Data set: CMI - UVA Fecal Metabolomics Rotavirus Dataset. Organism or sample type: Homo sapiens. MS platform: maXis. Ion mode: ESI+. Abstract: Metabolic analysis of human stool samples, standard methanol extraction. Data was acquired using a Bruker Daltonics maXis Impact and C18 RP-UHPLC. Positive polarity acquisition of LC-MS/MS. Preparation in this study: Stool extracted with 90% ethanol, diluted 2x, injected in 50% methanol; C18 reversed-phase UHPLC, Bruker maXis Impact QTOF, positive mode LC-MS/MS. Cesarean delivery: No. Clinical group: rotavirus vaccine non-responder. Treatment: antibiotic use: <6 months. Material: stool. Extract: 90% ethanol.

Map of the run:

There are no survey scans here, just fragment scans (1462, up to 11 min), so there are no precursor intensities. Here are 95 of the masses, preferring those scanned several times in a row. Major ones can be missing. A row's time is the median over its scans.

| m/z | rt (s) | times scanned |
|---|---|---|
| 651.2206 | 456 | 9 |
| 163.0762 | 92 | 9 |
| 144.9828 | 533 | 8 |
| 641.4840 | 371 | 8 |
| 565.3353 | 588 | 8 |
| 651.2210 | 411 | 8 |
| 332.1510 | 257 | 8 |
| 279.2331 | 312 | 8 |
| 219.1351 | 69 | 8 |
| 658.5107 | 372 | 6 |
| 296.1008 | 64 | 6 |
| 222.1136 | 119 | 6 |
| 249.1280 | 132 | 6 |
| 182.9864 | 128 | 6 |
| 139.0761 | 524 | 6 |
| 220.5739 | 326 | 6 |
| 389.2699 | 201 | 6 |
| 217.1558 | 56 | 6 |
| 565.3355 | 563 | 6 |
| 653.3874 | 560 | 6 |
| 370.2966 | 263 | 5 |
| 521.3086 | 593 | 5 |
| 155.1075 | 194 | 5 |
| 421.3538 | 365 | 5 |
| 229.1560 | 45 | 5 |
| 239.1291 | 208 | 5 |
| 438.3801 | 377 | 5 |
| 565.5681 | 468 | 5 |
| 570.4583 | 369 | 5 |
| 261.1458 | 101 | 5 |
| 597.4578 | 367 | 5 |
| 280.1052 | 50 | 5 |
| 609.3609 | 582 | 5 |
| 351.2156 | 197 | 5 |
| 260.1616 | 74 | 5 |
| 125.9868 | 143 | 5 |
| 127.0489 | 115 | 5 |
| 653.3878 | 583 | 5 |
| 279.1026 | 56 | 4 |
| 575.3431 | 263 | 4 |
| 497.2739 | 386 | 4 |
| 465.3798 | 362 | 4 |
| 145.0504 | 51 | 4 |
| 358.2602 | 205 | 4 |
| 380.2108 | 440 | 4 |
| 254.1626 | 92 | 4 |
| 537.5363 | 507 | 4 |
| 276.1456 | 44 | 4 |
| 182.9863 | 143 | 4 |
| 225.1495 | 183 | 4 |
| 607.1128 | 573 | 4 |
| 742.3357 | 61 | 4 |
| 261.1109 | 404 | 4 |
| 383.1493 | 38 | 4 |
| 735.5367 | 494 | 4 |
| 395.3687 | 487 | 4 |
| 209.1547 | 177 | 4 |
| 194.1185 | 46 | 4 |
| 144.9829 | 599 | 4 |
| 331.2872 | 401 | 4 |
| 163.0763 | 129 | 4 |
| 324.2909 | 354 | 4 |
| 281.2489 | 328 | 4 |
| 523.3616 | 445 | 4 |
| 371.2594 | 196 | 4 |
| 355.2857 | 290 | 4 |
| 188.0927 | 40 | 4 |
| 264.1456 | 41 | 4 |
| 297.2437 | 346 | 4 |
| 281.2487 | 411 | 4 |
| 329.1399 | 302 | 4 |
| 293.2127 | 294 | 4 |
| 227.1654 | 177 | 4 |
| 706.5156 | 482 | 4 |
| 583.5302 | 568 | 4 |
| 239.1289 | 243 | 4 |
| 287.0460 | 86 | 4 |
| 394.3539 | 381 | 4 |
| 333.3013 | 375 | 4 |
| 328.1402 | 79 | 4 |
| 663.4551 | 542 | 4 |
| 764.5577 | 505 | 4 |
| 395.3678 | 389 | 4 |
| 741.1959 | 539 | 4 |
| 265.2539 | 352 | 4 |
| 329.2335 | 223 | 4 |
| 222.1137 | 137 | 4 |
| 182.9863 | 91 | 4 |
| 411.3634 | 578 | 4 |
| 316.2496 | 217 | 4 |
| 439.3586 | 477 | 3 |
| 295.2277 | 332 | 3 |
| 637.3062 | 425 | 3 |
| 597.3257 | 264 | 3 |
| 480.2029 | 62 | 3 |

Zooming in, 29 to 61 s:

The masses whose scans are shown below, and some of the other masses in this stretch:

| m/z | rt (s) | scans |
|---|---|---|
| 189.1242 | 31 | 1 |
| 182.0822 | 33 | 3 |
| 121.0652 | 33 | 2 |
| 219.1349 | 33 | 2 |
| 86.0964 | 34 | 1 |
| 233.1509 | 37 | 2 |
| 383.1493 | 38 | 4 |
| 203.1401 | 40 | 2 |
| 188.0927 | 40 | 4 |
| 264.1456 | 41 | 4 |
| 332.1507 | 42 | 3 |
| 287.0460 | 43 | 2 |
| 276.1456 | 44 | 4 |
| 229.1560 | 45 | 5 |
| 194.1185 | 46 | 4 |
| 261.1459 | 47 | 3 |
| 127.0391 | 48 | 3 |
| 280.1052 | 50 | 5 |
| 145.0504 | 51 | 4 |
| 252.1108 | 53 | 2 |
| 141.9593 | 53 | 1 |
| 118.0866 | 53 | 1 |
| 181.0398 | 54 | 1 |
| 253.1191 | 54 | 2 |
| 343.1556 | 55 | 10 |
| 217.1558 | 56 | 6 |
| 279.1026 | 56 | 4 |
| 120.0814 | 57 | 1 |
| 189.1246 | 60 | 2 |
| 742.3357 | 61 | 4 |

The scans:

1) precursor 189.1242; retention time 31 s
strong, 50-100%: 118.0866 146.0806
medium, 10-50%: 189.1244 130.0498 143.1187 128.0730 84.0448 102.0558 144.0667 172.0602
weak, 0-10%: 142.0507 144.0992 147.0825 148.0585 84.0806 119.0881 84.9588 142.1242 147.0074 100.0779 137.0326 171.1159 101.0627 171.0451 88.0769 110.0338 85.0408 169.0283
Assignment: Likely formula C8H16N2O3 ([M+H]+, ion C8H17N2O3+).
Peaks: 189.1244 C8H17N2O3+ (precursor) | 146.0806 C6H12NO3+ (loss of C2H5N) | 144.0667 C6H10NO3+ (loss of C2H7N) | 143.1187 C7H15N2O+ (loss of CH2O2) | 130.0498 C5H8NO3+ (loss of C3H9N) | 118.0866 C5H12NO2+ (loss of C3H5NO) | 102.0558 C4H8NO2+ (loss of C4H9NO) | 88.0769 C4H10NO+ (loss of C4H7NO2) | 85.0408 C3H5N2O+ (loss of C5H12O2) | 84.0806 C5H10N+ (loss of C3H7NO3) | 84.0448 C4H6NO+ (loss of C4H11NO2)
Structure candidates for C8H16N2O3 [M+H]+, most likely first: 2-(3-aminopropanoylamino)-3-methylbutanoic acid, CC(C)C(NC(=O)CCN)C(=O)O 0.07 | Ala-Val, CC(N)C(=O)NC(C(=O)O)C(C)C 0.05 | other 0.88

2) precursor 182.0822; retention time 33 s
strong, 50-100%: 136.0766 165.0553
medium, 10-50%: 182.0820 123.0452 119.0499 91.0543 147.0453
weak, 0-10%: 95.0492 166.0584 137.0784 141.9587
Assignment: Composition C9H12NO3+; not identified further.
Peaks: 182.0820 C9H12NO3+ (precursor) | 165.0553 C9H9O3+ (loss of NH3) | 147.0453 C9H7O2+ (loss of H2O + NH3) | 136.0766 C8H10NO+ (loss of CH2O2) | 123.0452 C7H7O2+ (loss of C2H5NO) | 119.0499 C8H7O+ (loss of CH5NO2) | 95.0492 C6H7O+ (loss of C3H5NO2) | 91.0543 C7H7+ (loss of C2H5NO3)

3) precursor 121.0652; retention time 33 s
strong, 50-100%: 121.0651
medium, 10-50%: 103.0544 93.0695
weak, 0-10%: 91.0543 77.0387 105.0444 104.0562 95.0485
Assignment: Composition C8H9O+; not identified further.
Peaks: 121.0651 C8H9O+ (precursor) | 103.0544 C8H7+ (loss of H2O) | 95.0485 C6H7O+ (loss of C2H2) | 93.0695 C7H9+ (loss of CO) | 91.0543 C7H7+ (loss of CH2O) | 77.0387 C6H5+ (loss of C2H4O)

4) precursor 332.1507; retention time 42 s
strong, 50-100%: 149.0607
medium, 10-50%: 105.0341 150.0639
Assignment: C18H18O5, seen as [M+NH4]+; assigned to Diethylene glycol dibenzoate, O=C(OCCOCCOC(=O)c1ccccc1)c1ccccc1.
Peaks: 149.0607 C9H9O2+ (piece *CCOC(=O)c1ccccc1) | 105.0341 C7H5O+ benzoyl
Structure candidates for C18H18O5 [M+NH4]+, most likely first: Diethylene glycol dibenzoate, O=C(OCCOCCOC(=O)c1ccccc1)c1ccccc1 0.97 | other 0.03

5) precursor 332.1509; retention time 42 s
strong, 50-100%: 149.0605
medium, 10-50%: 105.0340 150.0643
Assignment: C18H18O5, seen as [M+NH4]+; assigned to Diethylene glycol dibenzoate, O=C(OCCOCCOC(=O)c1ccccc1)c1ccccc1. Class: Benzene and substituted derivatives.
Peaks: 149.0605 C9H9O2+ (piece *CCOC(=O)c1ccccc1) | 105.0340 C7H5O+ benzoyl
Structure candidates for C18H18O5 [M+NH4]+, most likely first: Diethylene glycol dibenzoate, O=C(OCCOCCOC(=O)c1ccccc1)c1ccccc1 0.97 | other 0.03

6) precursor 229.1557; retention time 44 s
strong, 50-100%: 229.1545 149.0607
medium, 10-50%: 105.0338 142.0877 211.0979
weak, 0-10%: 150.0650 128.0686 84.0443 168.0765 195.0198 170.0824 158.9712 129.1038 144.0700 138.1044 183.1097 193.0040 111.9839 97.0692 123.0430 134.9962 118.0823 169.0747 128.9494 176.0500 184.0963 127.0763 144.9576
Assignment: Tentative composition C11H21N2O3+. This ion alone may not settle the call.

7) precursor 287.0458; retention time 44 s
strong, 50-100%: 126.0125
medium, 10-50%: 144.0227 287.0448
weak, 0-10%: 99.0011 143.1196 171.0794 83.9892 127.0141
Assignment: Tentative composition C9H11N4O5S+.
Peaks: 287.0448 C9H11N4O5S+ (precursor) | 144.0227 C4H6N3OS+ (loss of C5H5NO4) | 126.0125 C4H4N3S+ (loss of C5H7NO5) | 99.0011 C3H3N2S+ (loss of C6H8N2O5)

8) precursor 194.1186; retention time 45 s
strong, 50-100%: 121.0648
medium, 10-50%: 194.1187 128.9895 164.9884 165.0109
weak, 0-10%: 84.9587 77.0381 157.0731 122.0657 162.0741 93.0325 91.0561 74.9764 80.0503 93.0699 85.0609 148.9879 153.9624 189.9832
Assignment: Composition C11H16NO2+; not identified further.
Peaks: 194.1187 C11H16NO2+ (precursor) | 121.0648 C8H9O+ (loss of C3H7NO) | 93.0699 C7H9+ (loss of C4H7NO2) | 80.0503 C5H6N+ (loss of C6H10O2) | 77.0381 C6H5+ (loss of C5H11NO2)

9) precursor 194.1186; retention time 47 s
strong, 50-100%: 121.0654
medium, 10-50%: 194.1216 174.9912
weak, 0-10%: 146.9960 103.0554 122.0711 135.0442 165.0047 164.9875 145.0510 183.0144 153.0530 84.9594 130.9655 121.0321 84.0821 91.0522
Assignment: Composition C11H16NO2+; not identified further.
Peaks: 135.0442 C8H7O2+ (loss of C3H9N) | 121.0654 C8H9O+ (loss of C3H7NO) | 103.0554 C8H7+ (loss of C3H9NO2)

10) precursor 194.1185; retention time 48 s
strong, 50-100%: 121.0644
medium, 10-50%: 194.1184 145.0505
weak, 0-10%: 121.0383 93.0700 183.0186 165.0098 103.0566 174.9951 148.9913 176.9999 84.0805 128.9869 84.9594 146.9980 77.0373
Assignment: Composition C11H16NO2+; not identified further.
Peaks: 194.1184 C11H16NO2+ (precursor) | 121.0644 C8H9O+ (loss of C3H7NO) | 93.0700 C7H9+ (loss of C4H7NO2) | 84.0805 C5H10N+ (loss of C6H6O2)

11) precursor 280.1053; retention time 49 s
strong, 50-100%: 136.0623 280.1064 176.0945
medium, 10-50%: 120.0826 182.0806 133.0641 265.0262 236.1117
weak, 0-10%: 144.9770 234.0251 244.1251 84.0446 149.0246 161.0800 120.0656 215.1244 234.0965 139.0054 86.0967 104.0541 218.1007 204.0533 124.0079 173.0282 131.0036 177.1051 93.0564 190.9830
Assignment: Composition C11H14N5O4+; not identified further.
Peaks: 280.1064 C11H14N5O4+ (precursor) | 182.0806 C7H10N4O2+• | 149.0246 C8H5O3+ (loss of C3H9N5O) | 136.0623 C5H6N5+ (loss of C6H8O4) | 133.0641 C7H7N3+• | 120.0656 C4H10NO3+ (loss of C7H4N4O) | 84.0446 C4H6NO+ (loss of C7H8N4O3)
Structure candidates for C11H13N5O4 [M+H]+, most likely first: decoyinine, C=C1OC(CO)(n2cnc3c(N)ncnc32)C(O)C1O 0.26 | other 0.74

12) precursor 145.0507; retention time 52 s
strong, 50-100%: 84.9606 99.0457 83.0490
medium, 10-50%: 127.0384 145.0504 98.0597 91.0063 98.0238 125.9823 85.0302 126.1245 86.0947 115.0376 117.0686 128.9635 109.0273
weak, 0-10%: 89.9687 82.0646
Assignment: Losses from the precursor: CH2O2 to 99.0457, C2H4O2 to 85.0302.

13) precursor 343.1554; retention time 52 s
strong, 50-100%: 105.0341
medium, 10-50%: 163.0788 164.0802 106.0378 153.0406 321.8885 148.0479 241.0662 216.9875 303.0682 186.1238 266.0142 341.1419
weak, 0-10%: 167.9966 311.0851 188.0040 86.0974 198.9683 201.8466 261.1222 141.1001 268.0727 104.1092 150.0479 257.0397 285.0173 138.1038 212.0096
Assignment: Tentatively Di(propylene glycol) dibenzoate, CC(COCC(C)OC(=O)c1ccccc1)OC(=O)c1ccccc1 or a related isomer (C20H22O5, [M+H]+). Much of the strong signal is not assigned to this ion.

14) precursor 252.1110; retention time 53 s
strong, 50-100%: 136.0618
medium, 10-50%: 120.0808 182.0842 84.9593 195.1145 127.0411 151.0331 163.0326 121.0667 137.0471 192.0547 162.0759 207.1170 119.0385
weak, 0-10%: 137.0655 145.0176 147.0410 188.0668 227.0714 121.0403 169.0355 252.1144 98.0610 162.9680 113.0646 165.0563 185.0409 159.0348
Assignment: Likely formula C10H13N5O3 ([M+H]+, ion C10H14N5O3+). This scan alone may not settle the call.
Peaks: 169.0355 C5H5N4O3+ (loss of C5H9N) | 137.0471 C5H5N4O+ (loss of C5H9NO2) | 136.0618 C5H6N5+ (loss of C5H8O3) | 121.0403 C6H5N2O+ (loss of C4H9N3O2) | 120.0808 C8H10N+ (loss of C2H4N4O3) | 98.0610 C5H8NO+ (loss of C5H6N4O2)
Structure candidates for C10H13N5O3 [M+H]+, most likely first: cordycepin, Nc1ncnc2c1ncn2C1OC(CO)CC1O 0.09 | 5'-deoxyadenosine, CC1OC(n2cnc3c(N)ncnc32)C(O)C1O 0.09 | Oxetanocin A, Nc1ncnc2c1ncn2C1OC(CO)C1CO 0.06 | Deoxyadenosine, Nc1ncnc2c1ncn2C1CC(O)C(CO)O1 0.06 | other 0.70

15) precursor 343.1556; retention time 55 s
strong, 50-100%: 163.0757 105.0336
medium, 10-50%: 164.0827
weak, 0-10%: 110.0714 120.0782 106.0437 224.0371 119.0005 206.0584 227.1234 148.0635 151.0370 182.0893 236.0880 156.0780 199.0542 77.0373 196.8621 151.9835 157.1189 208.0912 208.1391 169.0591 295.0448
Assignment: [M+H]+ of C20H22O5; probably Di(propylene glycol) dibenzoate, CC(COCC(C)OC(=O)c1ccccc1)OC(=O)c1ccccc1 or a near isomer.
Peaks: 164.0827 C10H12O2+• | 163.0757 C10H11O2+ (loss of C10H12O3) | 105.0336 C7H5O+
Structure candidates for C20H22O5 [M+H]+, most likely first: Di(propylene glycol) dibenzoate, CC(COCC(C)OC(=O)c1ccccc1)OC(=O)c1ccccc1 0.44 | 2-(2-benzoyloxypropoxy)propyl benzoate, CC(COC(=O)c1ccccc1)OCC(C)OC(=O)c1ccccc1 0.27 | 3-(3-benzoyloxypropoxy)propyl benzoate, O=C(OCCCOCCCOC(=O)c1ccccc1)c1ccccc1 0.10 | other 0.19

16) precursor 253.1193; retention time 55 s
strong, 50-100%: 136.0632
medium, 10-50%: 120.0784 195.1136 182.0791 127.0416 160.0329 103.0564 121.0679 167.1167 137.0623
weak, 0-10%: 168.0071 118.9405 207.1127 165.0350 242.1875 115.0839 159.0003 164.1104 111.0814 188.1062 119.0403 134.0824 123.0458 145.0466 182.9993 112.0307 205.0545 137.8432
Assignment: Tentative composition C12H17N2O4+.
Peaks: 207.1127 C11H15N2O2+ (loss of CH2O2) | 195.1136 C10H15N2O2+ (loss of C2H2O2) | 136.0632 C7H8N2O+• | 134.0824 C5H12NO3+ (loss of C7H5NO) | 127.0416 C9H5N+• | 111.0814 C7H11O+ (loss of C5H6N2O3)

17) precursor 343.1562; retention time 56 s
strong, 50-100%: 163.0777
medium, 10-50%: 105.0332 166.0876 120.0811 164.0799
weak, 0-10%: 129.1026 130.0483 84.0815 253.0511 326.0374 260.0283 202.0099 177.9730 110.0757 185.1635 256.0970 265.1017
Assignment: Tentative formulas, best first: C13H23N6O3S+, score 0.09. Low-mass fragments fit 129.1026 C6H13N2O+, 120.0811 C8H10N+, 84.0815 C5H10N+. Commonly read as 120.0811 (phenylalanine immonium), though other structures fit.

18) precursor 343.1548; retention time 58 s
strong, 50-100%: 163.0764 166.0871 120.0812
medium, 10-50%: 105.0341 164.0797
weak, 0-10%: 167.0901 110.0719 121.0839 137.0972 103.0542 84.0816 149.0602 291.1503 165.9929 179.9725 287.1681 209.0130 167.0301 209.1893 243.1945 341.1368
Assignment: Low-mass fragments fit 166.0871 C9H12NO2+, 120.0812 C8H10N+, 110.0719 C5H8N3+, 103.0542 C8H7+, 84.0816 C5H10N+. Commonly read as 120.0812 (phenylalanine immonium), though other structures fit.

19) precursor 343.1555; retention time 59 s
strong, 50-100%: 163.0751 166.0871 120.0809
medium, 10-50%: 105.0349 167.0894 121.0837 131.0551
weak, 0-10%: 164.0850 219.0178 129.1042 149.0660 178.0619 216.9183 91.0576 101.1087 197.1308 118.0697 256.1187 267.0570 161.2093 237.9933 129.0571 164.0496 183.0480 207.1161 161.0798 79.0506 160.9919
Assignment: Low-mass fragments fit 166.0871 C9H12NO2+, 120.0809 C8H10N+. Commonly read as 120.0809 (phenylalanine immonium), though other structures fit.

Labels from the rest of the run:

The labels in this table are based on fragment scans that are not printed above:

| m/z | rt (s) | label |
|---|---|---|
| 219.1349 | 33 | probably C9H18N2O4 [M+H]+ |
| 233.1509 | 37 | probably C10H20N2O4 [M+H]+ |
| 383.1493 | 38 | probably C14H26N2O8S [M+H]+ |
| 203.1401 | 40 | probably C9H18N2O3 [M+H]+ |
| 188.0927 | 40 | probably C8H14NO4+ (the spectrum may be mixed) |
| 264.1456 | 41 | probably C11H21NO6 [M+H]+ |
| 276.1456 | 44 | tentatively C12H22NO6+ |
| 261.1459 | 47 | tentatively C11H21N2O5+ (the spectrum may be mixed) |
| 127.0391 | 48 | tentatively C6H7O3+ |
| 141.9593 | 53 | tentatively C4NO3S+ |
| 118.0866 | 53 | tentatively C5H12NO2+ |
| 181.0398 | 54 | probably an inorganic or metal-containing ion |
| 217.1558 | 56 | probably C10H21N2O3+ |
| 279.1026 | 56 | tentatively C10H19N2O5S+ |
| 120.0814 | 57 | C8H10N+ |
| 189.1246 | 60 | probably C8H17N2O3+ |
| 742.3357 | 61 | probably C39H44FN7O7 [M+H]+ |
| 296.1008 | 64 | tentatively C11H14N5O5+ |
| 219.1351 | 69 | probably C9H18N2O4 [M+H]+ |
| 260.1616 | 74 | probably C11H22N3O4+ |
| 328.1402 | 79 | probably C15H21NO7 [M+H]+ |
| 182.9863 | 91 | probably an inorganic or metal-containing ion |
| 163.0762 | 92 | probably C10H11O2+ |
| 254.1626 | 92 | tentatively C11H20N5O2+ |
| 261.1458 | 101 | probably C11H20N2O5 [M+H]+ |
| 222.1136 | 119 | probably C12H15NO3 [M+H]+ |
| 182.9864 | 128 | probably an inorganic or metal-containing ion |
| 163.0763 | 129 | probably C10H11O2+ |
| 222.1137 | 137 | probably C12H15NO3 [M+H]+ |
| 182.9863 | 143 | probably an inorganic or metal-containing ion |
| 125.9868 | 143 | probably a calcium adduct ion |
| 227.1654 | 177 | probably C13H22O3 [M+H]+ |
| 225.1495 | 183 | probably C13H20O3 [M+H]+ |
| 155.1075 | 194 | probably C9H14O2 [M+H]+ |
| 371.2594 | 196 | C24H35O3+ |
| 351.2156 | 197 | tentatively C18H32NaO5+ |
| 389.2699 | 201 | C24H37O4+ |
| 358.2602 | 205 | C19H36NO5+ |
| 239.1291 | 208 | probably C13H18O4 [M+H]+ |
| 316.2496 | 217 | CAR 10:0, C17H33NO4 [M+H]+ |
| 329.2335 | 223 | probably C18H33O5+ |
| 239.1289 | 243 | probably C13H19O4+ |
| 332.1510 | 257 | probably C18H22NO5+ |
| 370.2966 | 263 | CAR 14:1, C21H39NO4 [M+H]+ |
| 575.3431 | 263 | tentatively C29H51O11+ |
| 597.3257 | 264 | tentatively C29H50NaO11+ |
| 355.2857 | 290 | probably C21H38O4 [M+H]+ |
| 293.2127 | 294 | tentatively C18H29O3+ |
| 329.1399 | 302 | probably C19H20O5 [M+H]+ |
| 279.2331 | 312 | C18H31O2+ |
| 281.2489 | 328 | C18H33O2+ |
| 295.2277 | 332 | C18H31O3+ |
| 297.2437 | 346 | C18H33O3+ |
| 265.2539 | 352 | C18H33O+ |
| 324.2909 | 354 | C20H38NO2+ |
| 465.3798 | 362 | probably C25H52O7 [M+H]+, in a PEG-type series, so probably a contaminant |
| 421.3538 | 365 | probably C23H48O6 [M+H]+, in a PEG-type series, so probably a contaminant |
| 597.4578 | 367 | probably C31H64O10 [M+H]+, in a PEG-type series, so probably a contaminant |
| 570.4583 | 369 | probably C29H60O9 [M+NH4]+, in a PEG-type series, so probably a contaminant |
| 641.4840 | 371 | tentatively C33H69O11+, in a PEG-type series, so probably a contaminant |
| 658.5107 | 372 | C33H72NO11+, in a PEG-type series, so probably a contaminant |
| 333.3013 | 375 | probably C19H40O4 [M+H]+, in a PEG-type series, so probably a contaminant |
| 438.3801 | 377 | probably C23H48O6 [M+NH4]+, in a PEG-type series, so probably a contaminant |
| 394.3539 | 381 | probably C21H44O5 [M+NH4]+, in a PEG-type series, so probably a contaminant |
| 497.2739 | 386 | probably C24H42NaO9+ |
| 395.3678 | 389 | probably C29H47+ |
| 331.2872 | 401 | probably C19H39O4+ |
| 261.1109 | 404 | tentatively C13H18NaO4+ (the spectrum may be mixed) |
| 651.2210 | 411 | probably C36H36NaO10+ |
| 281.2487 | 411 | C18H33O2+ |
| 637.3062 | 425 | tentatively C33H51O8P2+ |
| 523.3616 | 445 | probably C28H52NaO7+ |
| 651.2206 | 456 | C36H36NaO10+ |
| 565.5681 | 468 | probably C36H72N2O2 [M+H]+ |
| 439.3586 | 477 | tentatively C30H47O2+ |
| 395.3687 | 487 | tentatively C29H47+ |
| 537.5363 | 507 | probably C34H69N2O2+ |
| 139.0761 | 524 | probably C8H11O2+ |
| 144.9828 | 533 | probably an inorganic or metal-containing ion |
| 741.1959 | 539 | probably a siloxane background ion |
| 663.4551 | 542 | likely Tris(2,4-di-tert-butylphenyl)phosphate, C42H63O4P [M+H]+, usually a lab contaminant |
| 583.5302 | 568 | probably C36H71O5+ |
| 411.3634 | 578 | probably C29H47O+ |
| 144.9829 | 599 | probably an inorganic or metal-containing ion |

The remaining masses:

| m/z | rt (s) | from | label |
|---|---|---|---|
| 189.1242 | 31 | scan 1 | probably C8H16N2O3 [M+H]+ |
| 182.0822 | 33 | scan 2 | C9H12NO3+ |
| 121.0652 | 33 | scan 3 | C8H9O+ |
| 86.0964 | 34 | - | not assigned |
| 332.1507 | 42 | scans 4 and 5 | Diethylene glycol dibenzoate, C18H18O5 [M+NH4]+, usually a lab contaminant |
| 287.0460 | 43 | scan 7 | tentatively C9H11N4O5S+ |
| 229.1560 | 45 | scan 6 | tentatively C11H21N2O3+ |
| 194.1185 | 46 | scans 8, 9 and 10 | C11H16NO2+ |
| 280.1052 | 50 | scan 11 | C11H14N5O4+ |
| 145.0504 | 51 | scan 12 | not assigned |
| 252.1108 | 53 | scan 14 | probably C10H13N5O3 [M+H]+ |
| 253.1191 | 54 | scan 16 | tentatively C12H17N2O4+ |
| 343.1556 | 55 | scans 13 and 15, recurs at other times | likely Di(propylene glycol) dibenzoate or an isomer, C20H22O5 [M+H]+, usually a lab contaminant (perhaps background, or a peak's tail) |
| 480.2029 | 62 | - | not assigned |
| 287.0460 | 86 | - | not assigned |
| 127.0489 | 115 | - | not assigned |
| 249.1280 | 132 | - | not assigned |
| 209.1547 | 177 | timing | probably [M+H-H2O]+ of the molecule that gives 227.1654 (C13H22O3) |
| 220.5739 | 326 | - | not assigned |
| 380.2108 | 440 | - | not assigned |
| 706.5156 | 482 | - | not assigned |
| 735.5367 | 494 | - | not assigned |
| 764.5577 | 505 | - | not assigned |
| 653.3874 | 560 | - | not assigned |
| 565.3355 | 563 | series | probably a PEG-type polymer or detergent, in a series 44.026 Da apart in neutral mass |
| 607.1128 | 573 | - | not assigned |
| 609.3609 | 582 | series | probably a PEG-type polymer or detergent, in a series 44.026 Da apart in neutral mass |
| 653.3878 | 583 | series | probably a PEG-type polymer or detergent, in a series 44.026 Da apart in neutral mass |
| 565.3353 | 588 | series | probably a PEG-type polymer or detergent, in a series 44.026 Da apart in neutral mass |
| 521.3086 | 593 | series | probably a PEG-type polymer or detergent, in a series 44.026 Da apart in neutral mass |

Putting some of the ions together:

- At 177 s, 2 masses probably come from one molecule, C13H22O3: 227.1654 [M+H]+ and 209.1547 [M+H-H2O]+.